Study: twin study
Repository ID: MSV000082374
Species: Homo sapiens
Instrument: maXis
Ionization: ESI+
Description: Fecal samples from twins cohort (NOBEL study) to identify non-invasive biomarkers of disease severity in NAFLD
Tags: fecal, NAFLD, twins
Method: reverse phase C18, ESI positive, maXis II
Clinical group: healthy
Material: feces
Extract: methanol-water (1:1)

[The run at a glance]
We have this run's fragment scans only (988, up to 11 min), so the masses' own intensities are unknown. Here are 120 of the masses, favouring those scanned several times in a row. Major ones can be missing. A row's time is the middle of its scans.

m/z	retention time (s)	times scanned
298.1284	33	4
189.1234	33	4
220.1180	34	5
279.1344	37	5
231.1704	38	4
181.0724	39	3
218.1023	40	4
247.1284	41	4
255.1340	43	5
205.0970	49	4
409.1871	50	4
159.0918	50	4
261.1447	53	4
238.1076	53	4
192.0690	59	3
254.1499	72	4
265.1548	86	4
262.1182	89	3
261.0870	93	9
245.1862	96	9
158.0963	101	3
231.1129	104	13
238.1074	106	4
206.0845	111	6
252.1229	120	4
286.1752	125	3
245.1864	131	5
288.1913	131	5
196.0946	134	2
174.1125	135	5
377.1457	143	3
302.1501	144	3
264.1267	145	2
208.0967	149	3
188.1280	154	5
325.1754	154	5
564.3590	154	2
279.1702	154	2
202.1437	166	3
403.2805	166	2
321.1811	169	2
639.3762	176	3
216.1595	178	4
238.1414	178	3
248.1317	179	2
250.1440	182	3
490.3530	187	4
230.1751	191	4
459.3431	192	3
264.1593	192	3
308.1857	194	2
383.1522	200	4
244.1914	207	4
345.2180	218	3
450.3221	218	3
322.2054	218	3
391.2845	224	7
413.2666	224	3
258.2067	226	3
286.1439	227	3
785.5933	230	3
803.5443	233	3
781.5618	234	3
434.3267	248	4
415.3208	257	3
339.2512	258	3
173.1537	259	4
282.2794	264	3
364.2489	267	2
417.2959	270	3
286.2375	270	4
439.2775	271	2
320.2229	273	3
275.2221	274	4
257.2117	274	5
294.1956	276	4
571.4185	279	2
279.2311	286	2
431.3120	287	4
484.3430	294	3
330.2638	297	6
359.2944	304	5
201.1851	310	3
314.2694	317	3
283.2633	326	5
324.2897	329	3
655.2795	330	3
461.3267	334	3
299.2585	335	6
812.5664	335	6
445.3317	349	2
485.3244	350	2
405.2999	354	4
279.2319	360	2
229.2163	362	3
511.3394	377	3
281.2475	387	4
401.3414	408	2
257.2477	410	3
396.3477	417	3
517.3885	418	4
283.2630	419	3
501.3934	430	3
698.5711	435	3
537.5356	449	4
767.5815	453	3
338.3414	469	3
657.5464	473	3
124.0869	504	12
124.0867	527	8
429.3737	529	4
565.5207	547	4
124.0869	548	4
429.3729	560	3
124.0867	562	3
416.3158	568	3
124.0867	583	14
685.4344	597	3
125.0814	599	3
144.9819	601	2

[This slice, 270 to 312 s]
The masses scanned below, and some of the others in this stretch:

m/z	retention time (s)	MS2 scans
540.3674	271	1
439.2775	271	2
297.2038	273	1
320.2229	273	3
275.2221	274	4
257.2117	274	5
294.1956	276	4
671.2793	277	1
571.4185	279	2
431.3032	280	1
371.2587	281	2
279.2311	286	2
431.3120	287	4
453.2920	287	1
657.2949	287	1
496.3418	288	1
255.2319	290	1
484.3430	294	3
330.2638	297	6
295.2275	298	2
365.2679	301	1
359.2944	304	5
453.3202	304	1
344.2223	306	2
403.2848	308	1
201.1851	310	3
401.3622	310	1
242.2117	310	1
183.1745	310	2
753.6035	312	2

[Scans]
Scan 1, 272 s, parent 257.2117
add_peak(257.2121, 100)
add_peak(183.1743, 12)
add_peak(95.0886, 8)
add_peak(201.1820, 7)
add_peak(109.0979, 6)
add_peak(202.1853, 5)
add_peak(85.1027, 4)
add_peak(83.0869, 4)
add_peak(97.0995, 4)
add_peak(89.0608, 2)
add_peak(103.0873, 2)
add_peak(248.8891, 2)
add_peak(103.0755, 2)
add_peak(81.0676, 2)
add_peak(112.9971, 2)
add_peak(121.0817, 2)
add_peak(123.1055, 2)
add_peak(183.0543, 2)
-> Best ion formula, uncertain: C15H29O3+.

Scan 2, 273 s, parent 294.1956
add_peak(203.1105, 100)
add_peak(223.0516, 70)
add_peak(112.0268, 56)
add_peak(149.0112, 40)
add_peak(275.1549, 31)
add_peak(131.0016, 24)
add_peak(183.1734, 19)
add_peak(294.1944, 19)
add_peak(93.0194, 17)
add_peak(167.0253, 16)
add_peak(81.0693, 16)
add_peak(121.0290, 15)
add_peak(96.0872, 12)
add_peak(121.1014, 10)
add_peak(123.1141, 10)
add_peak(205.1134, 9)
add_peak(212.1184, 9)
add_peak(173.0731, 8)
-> By mass alone: 121.1014 C9H13+, 81.0693 C6H9+.

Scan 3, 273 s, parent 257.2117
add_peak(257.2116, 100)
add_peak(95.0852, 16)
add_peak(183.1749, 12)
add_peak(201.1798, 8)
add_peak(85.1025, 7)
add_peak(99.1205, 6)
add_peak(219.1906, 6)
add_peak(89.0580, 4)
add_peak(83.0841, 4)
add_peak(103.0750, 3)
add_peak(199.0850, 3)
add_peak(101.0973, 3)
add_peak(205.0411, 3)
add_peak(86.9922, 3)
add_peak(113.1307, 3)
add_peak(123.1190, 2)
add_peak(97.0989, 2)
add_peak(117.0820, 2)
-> Best ion formula, uncertain: C15H29O3+.

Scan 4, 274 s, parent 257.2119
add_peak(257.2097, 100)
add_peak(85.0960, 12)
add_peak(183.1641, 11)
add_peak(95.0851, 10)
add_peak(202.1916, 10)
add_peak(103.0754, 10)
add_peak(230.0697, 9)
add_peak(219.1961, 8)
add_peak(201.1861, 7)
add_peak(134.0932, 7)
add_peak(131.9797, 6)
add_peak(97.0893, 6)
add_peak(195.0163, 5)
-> Best ion formula, uncertain: C15H29O3+. A better scan would help confirm this.

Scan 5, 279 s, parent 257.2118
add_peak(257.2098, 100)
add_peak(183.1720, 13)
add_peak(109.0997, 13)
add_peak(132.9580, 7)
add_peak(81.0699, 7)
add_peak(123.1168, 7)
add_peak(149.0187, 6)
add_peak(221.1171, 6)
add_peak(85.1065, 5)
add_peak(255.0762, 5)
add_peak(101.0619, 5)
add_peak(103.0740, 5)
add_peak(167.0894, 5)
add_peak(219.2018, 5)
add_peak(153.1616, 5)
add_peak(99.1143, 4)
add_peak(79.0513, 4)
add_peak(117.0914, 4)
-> Best ion formula, uncertain: C15H29O3+. A better scan would help confirm this.

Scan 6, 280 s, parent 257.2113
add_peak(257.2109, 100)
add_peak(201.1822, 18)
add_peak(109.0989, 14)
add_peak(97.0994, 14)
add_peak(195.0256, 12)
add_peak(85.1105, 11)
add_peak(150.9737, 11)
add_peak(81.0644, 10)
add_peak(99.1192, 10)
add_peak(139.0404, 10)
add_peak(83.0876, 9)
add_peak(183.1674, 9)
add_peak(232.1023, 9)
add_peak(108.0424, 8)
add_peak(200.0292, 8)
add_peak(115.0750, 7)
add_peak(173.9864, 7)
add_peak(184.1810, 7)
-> Best ion formula, uncertain: C15H29O3+. A better scan would help confirm this.

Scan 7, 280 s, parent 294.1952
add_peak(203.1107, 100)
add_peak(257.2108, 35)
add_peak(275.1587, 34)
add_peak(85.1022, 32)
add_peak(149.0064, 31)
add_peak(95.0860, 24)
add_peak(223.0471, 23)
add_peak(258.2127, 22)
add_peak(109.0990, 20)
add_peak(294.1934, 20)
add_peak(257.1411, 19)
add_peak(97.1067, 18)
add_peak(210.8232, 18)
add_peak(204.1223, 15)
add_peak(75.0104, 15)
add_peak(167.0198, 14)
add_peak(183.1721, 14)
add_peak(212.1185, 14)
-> By mass alone: 95.0860 C7H11+.

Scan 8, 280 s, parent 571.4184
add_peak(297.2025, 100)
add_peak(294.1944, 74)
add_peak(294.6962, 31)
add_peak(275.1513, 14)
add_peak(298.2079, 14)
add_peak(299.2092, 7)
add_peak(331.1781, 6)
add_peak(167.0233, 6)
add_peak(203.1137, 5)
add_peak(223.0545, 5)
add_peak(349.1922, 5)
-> Ion formula C30H60NaO8+; adduct and structure open. Estimated probability 0.98.
Annotated peaks:
297.2025 C15H30NaO4+

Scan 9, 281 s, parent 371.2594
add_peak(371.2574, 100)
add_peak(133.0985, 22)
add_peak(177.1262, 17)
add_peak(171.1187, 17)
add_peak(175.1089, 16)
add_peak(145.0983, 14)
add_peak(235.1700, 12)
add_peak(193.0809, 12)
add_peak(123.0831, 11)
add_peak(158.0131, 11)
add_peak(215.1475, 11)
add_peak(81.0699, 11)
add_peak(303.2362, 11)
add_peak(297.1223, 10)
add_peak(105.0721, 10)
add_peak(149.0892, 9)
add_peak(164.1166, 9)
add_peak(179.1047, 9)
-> Best ion formula, uncertain: C24H35O3+. A better scan would help confirm this.

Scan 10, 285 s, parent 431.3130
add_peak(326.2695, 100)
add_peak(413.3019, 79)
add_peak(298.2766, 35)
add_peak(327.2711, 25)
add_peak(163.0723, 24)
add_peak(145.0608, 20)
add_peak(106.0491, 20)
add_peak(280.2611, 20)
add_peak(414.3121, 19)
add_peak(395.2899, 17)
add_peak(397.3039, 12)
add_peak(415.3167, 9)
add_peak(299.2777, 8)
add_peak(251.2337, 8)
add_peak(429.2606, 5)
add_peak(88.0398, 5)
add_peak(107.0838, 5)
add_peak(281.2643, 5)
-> Best ion formula, uncertain: C22H43N2O6+. A better scan would help confirm this. Estimated probability 0.74.
Annotated peaks:
88.0398 C3H6NO2+
106.0491 C3H8NO3+
145.0608 C5H9N2O3+
326.2695 C19H36NO3+
395.2899 C22H39N2O4+ (2 H2O lost)
413.3019 C22H41N2O5+ (H2O lost)

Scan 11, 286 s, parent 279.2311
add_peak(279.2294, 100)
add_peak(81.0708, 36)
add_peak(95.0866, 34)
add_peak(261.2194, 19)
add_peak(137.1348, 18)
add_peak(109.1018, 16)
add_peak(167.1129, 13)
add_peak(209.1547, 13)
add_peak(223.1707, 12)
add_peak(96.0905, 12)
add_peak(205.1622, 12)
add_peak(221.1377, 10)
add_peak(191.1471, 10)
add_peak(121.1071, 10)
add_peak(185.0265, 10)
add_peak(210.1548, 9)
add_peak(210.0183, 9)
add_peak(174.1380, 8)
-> Mass differences fit H2O to 261.2194.

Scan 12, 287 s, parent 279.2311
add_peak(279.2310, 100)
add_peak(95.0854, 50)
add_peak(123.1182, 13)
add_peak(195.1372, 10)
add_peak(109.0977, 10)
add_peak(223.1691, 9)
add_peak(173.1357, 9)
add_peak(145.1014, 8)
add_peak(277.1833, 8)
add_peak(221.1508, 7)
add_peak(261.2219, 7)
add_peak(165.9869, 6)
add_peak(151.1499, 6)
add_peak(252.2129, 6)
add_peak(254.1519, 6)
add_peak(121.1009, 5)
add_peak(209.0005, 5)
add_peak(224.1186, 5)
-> Ion formula C18H31O2+; adduct and structure open. Estimated probability 0.98.
Annotated peaks:
95.0854 C7H11+
121.1009 C9H13+
145.1014 C11H13+
195.1372 C12H19O2+ (C6H12 lost)
223.1691 C14H23O2+ (C4H8 lost)
261.2219 C18H29O+ (H2O lost)
279.2310 precursor

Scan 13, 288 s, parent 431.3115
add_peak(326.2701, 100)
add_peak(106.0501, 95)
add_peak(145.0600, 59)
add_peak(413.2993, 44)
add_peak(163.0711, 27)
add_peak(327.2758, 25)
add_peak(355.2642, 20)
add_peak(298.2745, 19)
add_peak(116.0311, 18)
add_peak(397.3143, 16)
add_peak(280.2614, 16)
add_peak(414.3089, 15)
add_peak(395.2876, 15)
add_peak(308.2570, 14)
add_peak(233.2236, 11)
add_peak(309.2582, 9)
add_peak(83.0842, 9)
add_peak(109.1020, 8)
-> C22H43N2O6+; most likely C22H42N2O6 as [M+H]+. No structure assigned. Estimated probability 0.96. Class: Carboxylic acids and derivatives.
Chance of each structure for C22H42N2O6 [M+H]+:
N-3-hydroxy-13-methyl-hexadecanoyl glycyl-serine, CC(C)CCCCCCCCCCCC(O)CC(=O)NCC(=O)NC(CO)C(=O)O, p=0.46
CCCCCCCCCCCCCCC(O)CC(=O)NCC(=O)NC(CO)C(=O)O (in silico), p=0.04
other, p=0.50
Annotated peaks:
106.0501 C3H8NO3+
109.1020 C8H13+
145.0600 C5H9N2O3+
163.0711 C5H11N2O4+
298.2745 C18H36NO2+
326.2701 C19H36NO3+
413.2993 C22H41N2O5+ (H2O lost)

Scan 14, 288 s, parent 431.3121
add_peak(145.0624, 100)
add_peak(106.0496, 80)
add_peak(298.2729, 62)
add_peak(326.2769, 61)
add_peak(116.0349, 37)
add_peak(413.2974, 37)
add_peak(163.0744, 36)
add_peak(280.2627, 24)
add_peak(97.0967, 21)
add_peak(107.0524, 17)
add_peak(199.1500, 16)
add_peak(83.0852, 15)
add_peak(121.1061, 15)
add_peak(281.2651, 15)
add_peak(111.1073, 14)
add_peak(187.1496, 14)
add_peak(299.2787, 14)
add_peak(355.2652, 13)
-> Best ion formula, uncertain: C22H43N2O6+.

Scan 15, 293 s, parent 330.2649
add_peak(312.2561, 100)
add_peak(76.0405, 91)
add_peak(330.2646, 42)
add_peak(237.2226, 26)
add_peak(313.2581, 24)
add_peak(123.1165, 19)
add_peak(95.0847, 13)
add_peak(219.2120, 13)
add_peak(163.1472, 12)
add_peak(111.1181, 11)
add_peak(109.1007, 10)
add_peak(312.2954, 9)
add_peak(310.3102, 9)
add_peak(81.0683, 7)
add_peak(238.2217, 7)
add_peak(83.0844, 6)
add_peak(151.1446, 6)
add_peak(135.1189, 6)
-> Ion formula C18H36NO4+; adduct and structure open. A better scan would help confirm this.

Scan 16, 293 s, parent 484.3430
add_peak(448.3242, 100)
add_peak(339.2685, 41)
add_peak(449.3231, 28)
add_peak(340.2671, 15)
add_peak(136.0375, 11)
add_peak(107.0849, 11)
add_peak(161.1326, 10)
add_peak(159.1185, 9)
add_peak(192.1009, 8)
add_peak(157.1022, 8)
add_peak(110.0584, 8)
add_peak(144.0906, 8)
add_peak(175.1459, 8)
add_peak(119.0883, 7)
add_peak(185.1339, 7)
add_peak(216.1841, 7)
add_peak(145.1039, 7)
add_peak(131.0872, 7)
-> Best ion formula, uncertain: C30H46NO4+.

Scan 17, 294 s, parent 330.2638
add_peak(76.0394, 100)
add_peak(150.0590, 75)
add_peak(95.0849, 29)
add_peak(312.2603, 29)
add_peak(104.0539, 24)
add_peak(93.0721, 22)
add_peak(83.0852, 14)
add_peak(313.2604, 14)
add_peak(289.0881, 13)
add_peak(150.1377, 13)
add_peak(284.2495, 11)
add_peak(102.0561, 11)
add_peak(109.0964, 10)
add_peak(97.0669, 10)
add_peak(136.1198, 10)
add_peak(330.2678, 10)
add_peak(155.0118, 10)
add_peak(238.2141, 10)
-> Tentatively 3-hydroxyhexadecanoyl glycine, CCCCCCCCCCCCCC(O)CC(=O)NCC(=O)O or a related isomer (C18H35NO4, [M+H]+). Much of the strong signal is not assigned to this ion.

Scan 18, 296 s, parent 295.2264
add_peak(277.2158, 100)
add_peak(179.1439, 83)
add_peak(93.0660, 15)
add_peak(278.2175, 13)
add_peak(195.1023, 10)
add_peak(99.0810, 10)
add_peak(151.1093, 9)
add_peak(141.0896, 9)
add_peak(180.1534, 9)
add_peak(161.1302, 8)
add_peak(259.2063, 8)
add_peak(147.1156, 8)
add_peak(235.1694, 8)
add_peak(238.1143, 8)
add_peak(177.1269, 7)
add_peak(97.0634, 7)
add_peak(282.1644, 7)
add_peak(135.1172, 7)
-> C18H31O3+; most likely C18H30O3 as [M+H]+. No structure assigned. Estimated probability 0.92.
Annotated peaks:
99.0810 C6H11O+
135.1172 C10H15+
177.1269 C12H17O+
179.1439 C12H19O+
195.1023 C11H15O3+
235.1694 C15H23O2+ (C3H8O lost)
259.2063 C18H27O+ (2 H2O lost)
277.2158 C18H29O2+ (H2O lost)

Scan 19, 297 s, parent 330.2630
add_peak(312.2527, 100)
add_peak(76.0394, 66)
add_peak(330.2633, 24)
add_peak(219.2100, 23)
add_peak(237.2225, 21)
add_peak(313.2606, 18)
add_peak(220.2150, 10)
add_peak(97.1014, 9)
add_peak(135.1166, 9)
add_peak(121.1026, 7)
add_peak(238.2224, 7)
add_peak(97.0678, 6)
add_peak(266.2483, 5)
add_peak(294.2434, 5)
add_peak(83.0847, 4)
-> 3-hydroxyhexadecanoyl glycine, C18H35NO4, [M+H]+, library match (level 2). SMILES CCCCCCCCCCCCCC(O)CC(=O)NCC(=O)O Chain, branch and double-bond positions are not determined.
Annotated peaks:
76.0394 C2H6NO2+
83.0847 C6H11+
97.1014 C7H13+
135.1166 C10H15+
219.2100 C16H27+
266.2483 C17H32NO+ (CH2O2 + H2O lost)
294.2434 C18H32NO2+ (2 H2O lost)
312.2527 C18H34NO3+ (H2O lost)
330.2633 precursor

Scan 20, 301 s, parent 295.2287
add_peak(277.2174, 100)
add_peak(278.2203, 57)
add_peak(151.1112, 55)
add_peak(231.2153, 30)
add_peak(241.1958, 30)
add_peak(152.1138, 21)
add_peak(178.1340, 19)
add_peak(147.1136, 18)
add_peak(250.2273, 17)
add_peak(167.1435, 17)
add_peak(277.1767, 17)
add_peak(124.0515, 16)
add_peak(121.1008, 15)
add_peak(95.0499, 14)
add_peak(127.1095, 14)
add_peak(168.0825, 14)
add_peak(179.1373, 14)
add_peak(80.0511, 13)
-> Mass differences fit H2O to 277.2174, 3 H2O to 241.1958. By mass alone: 167.1435 C11H19O+.

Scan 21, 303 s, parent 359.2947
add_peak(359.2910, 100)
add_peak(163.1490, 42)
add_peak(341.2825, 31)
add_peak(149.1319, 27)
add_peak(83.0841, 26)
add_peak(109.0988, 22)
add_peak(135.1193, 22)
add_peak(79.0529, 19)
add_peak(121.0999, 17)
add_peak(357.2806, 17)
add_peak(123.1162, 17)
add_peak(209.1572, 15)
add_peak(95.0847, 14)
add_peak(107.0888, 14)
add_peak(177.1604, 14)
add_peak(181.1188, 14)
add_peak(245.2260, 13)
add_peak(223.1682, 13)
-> By mass alone: 149.1319 C11H17+, 123.1162 C9H15+.

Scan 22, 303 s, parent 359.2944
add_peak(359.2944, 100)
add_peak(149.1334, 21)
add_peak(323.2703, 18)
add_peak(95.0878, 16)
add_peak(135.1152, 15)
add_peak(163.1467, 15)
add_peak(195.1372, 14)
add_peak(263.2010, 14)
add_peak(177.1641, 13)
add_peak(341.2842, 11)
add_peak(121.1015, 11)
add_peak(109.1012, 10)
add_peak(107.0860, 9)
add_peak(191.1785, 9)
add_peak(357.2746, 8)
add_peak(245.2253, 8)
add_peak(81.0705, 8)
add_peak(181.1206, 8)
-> Tentatively Lithocholic acid, CC(CCC(=O)O)C1CCC2C3CCC4CC(O)CCC4(C)C3CCC12C or a related isomer (C24H40O3, [M+H-H2O]+). Estimated probability 0.66.
Chance of each structure for C24H40O3 [M+H-H2O]+:
CC(CCC(=O)O)C1CCC2C3CCC4(O)CCCCC4(C)C3CCC12C, p=0.04
Lithocholic acid, CC(CCC(=O)O)C1CCC2C3CCC4CC(O)CCC4(C)C3CCC12C, p=0.04
CC(CCC(=O)O)C1CCC2C3CCC4CCCC(O)C4(C)C3CCC12C, p=0.04
other, p=0.88
Annotated peaks:
81.0705 C6H9+
107.0860 C8H11+
109.1012 C8H13+
121.1015 C9H13+
149.1334 C11H17+
177.1641 C13H21+
191.1785 C14H23+
195.1372 C12H19O2+
245.2253 C18H29+
263.2010 C17H27O2+ (C7H12 lost)
341.2842 C24H37O+ (H2O lost)
359.2944 precursor

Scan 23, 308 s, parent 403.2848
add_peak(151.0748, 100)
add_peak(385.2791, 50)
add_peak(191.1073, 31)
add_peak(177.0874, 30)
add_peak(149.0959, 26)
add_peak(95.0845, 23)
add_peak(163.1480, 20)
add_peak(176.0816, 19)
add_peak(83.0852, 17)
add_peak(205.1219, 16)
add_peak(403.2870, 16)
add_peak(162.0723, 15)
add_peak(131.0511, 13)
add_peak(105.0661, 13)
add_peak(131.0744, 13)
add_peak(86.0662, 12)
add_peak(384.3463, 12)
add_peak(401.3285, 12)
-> Ion formula C25H39O4+; adduct and structure open. Estimated probability 0.94.
Annotated peaks:
83.0852 C6H11+
95.0845 C7H11+
149.0959 C10H13O+
151.0748 C9H11O2+
163.1480 C12H19+
191.1073 C12H15O2+
205.1219 C13H17O2+
403.2870 precursor

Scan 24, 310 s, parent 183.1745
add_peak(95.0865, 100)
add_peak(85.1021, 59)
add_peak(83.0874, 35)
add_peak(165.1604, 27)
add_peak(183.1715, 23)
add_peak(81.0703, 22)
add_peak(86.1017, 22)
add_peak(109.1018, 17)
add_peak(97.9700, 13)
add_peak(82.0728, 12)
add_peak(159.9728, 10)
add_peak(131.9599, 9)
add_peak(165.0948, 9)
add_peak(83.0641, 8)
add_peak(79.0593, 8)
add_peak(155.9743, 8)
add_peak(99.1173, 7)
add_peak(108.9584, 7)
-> Ion formula C12H23O+; adduct and structure open. A better scan would help confirm this.

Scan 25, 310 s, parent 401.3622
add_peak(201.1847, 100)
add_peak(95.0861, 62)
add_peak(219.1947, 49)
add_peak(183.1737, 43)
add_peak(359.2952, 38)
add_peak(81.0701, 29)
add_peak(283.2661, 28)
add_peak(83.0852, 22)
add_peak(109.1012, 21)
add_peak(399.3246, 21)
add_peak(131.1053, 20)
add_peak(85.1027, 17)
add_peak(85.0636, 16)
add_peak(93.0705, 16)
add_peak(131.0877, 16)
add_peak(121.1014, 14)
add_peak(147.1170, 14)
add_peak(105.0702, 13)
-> Ion formula C24H49O4+; adduct and structure open. Estimated probability 0.95.
Annotated peaks:
81.0701 C6H9+
83.0852 C6H11+
93.0705 C7H9+
95.0861 C7H11+
105.0702 C8H9+
109.1012 C8H13+
121.1014 C9H13+
147.1170 C11H15+
183.1737 C12H23O+
201.1847 C12H25O2+
219.1947 C12H27O3+

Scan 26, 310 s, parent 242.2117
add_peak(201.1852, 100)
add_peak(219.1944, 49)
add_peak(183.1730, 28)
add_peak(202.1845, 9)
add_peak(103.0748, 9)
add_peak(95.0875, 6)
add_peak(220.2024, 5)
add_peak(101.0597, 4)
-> Ion formula C14H28NO2+; adduct and structure open. Another ion of the same compound would help confirm this. Estimated probability 0.91.
Annotated peaks:
101.0597 C5H9O2+
103.0748 C5H11O2+
201.1852 C12H25O2+ (C2H3N lost)

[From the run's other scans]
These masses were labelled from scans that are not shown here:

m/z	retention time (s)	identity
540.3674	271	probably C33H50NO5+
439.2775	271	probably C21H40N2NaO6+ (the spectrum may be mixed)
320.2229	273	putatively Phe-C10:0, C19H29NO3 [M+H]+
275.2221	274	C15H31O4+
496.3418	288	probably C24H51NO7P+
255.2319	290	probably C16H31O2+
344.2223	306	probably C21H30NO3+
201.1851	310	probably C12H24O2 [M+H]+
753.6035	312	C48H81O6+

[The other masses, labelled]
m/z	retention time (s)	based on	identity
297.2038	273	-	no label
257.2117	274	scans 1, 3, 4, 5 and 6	tentatively C15H29O3+
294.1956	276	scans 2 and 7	no label
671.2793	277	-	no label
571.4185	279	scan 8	C30H60NaO8+
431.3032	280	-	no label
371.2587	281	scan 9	tentatively C24H35O3+
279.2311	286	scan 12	C18H31O2+
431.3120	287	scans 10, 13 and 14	probably C22H42N2O6 [M+H]+
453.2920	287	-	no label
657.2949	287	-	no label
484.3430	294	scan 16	tentatively C30H46NO4+
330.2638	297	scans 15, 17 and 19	putatively 3-hydroxyhexadecanoyl glycine or an isomer, C18H35NO4 [M+H]+
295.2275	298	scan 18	probably C18H30O3 [M+H]+
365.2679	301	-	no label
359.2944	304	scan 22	tentatively Lithocholic acid or an isomer, C24H40O3 [M+H-H2O]+
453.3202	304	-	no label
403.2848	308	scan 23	C25H39O4+
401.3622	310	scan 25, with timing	probably [2M+H]+ of the molecule that gives 201.1851 (C12H24O2)
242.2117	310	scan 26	probably C14H28NO2+
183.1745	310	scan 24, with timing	probably [M+H-H2O]+ of the molecule that gives 201.1851 (C12H24O2)

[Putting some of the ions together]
- At 310 s, 3 masses probably come from one molecule, C12H24O2: 201.1851 [M+H]+, 183.1745 [M+H-H2O]+ and 401.3622 [2M+H]+.